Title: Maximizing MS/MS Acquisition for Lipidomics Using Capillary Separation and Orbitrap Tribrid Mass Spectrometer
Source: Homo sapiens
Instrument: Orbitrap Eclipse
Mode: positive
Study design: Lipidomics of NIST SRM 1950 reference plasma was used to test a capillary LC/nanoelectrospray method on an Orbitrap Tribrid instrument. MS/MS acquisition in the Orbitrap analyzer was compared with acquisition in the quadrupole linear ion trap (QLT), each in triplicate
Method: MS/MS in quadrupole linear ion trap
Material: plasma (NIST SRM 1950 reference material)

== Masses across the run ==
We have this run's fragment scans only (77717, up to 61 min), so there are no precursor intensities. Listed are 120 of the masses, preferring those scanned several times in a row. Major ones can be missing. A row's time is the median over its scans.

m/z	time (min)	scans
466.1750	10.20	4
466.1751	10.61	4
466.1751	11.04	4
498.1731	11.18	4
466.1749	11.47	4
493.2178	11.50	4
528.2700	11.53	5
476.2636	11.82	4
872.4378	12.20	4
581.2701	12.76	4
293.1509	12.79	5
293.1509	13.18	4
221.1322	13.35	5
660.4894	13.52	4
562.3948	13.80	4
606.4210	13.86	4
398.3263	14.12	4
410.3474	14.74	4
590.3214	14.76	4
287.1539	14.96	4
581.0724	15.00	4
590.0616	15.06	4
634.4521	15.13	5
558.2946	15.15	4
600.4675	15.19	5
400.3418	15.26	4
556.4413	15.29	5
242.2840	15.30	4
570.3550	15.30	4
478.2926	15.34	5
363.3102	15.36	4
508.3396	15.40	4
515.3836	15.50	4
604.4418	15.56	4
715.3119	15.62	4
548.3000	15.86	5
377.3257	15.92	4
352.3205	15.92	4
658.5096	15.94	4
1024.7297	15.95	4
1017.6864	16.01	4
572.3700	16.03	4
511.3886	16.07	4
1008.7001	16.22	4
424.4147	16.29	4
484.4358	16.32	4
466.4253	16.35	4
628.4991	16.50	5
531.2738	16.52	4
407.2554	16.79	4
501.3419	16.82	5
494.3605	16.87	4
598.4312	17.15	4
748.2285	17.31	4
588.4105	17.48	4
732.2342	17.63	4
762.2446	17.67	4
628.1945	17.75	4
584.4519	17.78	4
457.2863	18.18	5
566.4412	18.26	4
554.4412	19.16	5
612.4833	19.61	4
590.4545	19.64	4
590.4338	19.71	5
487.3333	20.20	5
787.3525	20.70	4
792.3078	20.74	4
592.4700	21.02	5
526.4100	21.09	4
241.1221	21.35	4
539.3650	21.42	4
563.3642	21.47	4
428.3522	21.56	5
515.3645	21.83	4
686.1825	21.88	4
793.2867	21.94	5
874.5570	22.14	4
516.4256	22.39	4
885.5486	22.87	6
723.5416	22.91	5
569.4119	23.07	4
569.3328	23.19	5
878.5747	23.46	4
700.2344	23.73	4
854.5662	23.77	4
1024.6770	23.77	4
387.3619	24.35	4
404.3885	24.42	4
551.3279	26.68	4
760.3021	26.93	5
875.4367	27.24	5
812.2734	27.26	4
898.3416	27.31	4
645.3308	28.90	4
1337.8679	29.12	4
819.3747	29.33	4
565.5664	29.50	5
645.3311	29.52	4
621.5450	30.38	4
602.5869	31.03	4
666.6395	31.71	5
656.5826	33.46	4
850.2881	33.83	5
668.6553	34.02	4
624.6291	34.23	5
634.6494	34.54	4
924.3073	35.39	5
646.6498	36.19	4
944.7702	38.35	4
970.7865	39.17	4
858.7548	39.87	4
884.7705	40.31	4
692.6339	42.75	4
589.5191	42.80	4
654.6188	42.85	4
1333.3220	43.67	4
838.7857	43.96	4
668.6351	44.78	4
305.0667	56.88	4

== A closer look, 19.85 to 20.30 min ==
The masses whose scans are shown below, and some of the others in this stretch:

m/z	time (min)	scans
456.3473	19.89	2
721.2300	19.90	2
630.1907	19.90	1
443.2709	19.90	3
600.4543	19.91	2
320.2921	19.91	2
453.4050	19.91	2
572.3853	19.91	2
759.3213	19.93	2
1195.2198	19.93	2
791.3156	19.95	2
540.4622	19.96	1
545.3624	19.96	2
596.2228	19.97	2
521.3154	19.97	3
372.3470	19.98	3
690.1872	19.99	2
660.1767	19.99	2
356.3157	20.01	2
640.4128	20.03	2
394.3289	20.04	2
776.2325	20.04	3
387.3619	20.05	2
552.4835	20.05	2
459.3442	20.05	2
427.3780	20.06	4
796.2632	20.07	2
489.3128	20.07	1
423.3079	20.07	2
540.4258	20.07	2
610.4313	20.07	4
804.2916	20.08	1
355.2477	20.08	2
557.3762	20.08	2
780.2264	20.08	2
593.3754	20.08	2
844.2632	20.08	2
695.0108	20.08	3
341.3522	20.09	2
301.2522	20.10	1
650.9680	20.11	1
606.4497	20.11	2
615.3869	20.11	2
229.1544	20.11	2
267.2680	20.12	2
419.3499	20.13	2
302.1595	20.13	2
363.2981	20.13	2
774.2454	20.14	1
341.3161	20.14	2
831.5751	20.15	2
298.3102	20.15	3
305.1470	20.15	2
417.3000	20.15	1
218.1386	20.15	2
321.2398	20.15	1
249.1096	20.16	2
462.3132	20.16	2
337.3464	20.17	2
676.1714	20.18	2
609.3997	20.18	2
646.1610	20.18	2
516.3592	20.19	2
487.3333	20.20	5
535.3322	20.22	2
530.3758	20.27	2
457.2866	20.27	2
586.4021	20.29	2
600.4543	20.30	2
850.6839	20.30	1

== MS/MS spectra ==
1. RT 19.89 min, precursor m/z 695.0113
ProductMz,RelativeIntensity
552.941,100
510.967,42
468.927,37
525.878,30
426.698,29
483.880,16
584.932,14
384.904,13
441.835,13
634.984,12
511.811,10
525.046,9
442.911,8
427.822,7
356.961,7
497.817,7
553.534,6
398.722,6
Reads as inorganic or metal-containing ion. (p = 0.65)

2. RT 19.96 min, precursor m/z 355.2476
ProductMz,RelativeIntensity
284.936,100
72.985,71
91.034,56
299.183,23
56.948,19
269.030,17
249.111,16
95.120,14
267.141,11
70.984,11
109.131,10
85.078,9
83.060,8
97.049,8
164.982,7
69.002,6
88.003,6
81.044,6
Neutral losses: C4H8 to 299.183. Formula: undetermined. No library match.

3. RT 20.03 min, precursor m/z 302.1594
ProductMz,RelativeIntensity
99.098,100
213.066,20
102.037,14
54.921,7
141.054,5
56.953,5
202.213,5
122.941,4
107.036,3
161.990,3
Best ion formula, uncertain: C14H24NO6+. This scan alone may not settle the call. Much of the strong signal is not assigned to this ion.

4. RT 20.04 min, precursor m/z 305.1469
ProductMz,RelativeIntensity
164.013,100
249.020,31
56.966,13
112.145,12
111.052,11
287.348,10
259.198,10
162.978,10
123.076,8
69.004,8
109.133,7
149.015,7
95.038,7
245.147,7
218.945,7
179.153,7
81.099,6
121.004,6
Best ion formula, uncertain: C14H22N2NaO4+. Another ion of the same compound would help confirm this.

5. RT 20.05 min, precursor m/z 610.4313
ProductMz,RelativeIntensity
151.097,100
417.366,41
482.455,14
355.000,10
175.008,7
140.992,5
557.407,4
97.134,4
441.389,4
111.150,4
Best ion formula, uncertain: C34H60NO8+. This scan alone may not settle the call. (p = 0.80).
Fragment ions: 151.097 C6H15O4+

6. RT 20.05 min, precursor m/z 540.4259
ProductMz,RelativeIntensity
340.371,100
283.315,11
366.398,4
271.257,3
Composition C31H58NO6+; not identified further. This scan alone may not settle the call.

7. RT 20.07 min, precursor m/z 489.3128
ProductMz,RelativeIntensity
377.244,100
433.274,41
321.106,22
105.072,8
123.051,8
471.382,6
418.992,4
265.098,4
Composition C29H46O4P+; not identified further. This scan alone may not settle the call.

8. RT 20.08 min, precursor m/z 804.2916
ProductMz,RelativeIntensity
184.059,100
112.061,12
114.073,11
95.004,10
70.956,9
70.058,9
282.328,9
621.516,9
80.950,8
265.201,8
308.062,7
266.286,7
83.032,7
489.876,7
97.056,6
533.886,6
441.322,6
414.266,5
Best ion formula, uncertain: C35H50NO20+. (p = 0.85).
Fragment ions: 184.059 C8H10NO4+; 265.201 C13H29O5+

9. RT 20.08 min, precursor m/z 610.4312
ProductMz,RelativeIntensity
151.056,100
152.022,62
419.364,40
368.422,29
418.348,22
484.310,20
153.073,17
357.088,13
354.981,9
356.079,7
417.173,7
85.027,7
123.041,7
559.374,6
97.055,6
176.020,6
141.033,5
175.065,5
Composition C34H60NO8+; not identified further. This scan alone may not settle the call. Much of the strong signal is not assigned to this ion.

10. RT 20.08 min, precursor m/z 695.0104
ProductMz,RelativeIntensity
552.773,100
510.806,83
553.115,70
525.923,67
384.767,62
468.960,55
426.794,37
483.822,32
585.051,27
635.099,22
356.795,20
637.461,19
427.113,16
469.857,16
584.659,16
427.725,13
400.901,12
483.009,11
Reads as inorganic or metal-containing ion. (p = 0.65)

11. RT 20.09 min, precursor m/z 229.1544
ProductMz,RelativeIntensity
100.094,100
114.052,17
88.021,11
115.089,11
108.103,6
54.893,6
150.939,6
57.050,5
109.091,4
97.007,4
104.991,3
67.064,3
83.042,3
Best ion formula, uncertain: C11H21N2O3+. This scan alone may not settle the call. Much of the strong signal is not assigned to this ion.

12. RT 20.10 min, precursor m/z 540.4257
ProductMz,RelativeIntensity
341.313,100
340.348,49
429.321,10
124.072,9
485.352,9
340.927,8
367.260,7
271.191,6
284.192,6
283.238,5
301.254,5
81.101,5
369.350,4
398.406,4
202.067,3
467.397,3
Composition C31H58NO6+; not identified further. This scan alone may not settle the call.

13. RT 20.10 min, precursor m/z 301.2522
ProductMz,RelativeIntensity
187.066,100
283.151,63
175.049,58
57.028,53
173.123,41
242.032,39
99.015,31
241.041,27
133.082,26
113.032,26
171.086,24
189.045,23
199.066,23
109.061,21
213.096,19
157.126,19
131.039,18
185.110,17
Formula: undetermined. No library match.

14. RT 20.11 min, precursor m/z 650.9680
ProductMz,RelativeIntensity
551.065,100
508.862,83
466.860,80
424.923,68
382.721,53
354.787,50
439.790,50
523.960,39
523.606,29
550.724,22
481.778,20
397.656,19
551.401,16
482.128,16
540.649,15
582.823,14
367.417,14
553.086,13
Reads as inorganic or metal-containing ion. (p = 0.65)

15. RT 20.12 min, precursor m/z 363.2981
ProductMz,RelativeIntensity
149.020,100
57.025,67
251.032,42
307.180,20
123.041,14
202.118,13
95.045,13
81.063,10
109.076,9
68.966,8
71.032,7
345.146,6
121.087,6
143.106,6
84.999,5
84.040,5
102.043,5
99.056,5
Formula: undetermined. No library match.

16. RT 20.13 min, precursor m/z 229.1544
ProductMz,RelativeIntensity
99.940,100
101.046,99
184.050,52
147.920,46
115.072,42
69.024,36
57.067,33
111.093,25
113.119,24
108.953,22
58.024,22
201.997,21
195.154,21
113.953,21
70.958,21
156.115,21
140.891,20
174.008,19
Best ion formula, uncertain: C11H21N2O3+. This scan alone may not settle the call. Much of the strong signal is not assigned to this ion.

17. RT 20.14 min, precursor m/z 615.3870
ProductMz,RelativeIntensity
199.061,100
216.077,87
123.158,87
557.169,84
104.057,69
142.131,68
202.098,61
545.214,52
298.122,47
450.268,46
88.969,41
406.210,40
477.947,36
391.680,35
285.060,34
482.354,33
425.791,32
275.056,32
Best ion formula, uncertain: C34H56NaO8+. Another ion of the same compound would help confirm this. Much of the strong signal is not assigned to this ion.

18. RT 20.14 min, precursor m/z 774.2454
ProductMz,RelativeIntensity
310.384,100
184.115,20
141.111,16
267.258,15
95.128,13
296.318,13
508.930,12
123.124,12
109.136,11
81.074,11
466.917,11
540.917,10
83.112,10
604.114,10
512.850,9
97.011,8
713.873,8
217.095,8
Best ion formula, uncertain: C33H44NO20+. Much of the strong signal is not assigned to this ion.

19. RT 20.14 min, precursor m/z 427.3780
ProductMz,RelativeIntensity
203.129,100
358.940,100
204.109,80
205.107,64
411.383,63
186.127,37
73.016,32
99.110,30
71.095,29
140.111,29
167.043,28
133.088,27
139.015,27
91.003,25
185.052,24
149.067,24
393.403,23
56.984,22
Best ion formula, uncertain: C26H51O4+. This scan alone may not settle the call. Much of the strong signal is not assigned to this ion.

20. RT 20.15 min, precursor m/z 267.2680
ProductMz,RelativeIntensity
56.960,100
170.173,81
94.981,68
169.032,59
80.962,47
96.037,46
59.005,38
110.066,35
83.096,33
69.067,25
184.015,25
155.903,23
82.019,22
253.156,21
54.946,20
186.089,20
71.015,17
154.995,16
Composition C18H35O+; not identified further. This scan alone may not settle the call. Much of the strong signal is not assigned to this ion.

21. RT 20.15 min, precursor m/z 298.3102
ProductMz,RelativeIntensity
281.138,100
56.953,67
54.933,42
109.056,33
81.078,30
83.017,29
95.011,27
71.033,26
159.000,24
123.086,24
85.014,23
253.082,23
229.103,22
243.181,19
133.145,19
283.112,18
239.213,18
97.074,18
Best ion formula, uncertain: C19H40NO+. Much of the strong signal is not assigned to this ion.

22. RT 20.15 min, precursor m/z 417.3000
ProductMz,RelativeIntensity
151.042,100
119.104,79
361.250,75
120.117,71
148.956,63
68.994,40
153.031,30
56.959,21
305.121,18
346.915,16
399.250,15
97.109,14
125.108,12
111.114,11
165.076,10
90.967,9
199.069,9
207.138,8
Best ion formula, uncertain: C26H41O4+. Much of the strong signal is not assigned to this ion.

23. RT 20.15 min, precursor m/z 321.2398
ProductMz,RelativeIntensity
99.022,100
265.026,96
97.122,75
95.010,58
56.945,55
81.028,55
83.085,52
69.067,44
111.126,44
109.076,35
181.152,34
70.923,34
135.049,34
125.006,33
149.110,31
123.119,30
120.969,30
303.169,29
Formula: undetermined. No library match.

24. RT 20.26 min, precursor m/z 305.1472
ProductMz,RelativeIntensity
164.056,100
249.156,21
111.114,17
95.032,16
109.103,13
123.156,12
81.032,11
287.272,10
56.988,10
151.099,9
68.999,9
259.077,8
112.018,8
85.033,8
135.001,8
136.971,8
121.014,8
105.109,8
Best ion formula, uncertain: C14H22N2NaO4+. Another ion of the same compound would help confirm this. (p = 0.65).
Fragment ions: 249.156 C12H22N2NaO2+ loss of C2O2

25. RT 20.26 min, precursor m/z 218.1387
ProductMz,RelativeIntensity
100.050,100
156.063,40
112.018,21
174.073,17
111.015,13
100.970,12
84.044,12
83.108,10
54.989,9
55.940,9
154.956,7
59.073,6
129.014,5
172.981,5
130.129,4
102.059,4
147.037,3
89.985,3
Best ion formula, uncertain: C10H20NO4+. Much of the strong signal is not assigned to this ion.

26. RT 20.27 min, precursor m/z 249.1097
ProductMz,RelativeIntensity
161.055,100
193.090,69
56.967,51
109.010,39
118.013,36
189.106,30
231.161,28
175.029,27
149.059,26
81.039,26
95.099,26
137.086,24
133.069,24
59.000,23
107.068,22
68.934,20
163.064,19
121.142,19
Composition C12H18NaO4+; not identified further. Another ion of the same compound would help confirm this. Much of the strong signal is not assigned to this ion.

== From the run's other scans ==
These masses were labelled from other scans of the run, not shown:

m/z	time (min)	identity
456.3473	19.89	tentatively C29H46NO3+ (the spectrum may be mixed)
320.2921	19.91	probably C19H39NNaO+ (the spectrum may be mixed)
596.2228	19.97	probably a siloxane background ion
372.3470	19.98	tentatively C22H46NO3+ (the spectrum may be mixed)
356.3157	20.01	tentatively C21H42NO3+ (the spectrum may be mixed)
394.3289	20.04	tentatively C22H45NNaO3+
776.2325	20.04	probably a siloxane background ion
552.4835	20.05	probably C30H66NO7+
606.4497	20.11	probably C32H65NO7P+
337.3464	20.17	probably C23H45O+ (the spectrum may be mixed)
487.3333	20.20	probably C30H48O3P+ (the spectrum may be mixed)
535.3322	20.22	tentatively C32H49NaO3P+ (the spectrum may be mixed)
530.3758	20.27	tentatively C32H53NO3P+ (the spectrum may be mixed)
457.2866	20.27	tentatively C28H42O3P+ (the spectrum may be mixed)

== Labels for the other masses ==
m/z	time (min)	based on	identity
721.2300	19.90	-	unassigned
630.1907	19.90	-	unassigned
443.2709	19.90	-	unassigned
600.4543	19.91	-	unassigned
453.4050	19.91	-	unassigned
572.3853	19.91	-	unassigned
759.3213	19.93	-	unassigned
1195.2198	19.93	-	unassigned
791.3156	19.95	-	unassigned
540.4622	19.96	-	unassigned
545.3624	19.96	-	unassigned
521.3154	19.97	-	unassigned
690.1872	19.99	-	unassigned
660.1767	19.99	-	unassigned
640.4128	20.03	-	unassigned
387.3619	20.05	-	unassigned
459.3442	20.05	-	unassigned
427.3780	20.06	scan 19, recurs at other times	tentatively C26H51O4+ (the spectrum may be mixed) (perhaps background, or a peak's tail)
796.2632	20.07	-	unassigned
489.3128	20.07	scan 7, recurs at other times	probably C29H46O4P+ (perhaps background, or a peak's tail)
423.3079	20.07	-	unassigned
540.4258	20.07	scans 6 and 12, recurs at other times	probably C31H58NO6+ (perhaps background, or a peak's tail)
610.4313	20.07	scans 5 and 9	tentatively C34H60NO8+
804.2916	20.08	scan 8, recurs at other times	tentatively C35H50NO20+ (perhaps background, or a peak's tail)
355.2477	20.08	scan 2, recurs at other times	unassigned (perhaps background, or a peak's tail)
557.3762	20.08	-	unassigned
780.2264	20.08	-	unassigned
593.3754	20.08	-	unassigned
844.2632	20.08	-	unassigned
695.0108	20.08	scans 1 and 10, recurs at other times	probably an inorganic or metal-containing ion (perhaps background, or a peak's tail)
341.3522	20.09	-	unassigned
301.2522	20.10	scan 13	unassigned
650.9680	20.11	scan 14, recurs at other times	probably an inorganic or metal-containing ion (perhaps background, or a peak's tail)
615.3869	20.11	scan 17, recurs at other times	tentatively C34H56NaO8+ (the spectrum may be mixed) (perhaps background, or a peak's tail)
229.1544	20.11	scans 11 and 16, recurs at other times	tentatively C11H21N2O3+ (the spectrum may be mixed) (perhaps background, or a peak's tail)
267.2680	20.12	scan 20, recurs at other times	probably C18H35O+ (the spectrum may be mixed) (perhaps background, or a peak's tail)
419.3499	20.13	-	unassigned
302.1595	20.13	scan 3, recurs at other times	tentatively C14H24NO6+ (the spectrum may be mixed) (perhaps background, or a peak's tail)
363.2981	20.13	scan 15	unassigned
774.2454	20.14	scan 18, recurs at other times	tentatively C33H44NO20+ (the spectrum may be mixed) (perhaps background, or a peak's tail)
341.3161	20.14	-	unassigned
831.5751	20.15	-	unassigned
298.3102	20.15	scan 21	tentatively C19H40NO+ (the spectrum may be mixed)
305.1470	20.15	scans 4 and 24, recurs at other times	tentatively C14H22N2NaO4+ (perhaps background, or a peak's tail)
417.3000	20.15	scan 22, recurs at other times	tentatively C26H41O4+ (the spectrum may be mixed) (perhaps background, or a peak's tail)
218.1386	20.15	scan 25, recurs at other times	tentatively C10H20NO4+ (the spectrum may be mixed) (perhaps background, or a peak's tail)
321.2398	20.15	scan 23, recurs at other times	unassigned (perhaps background, or a peak's tail)
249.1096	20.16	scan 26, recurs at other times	probably C12H18NaO4+ (the spectrum may be mixed) (perhaps background, or a peak's tail)
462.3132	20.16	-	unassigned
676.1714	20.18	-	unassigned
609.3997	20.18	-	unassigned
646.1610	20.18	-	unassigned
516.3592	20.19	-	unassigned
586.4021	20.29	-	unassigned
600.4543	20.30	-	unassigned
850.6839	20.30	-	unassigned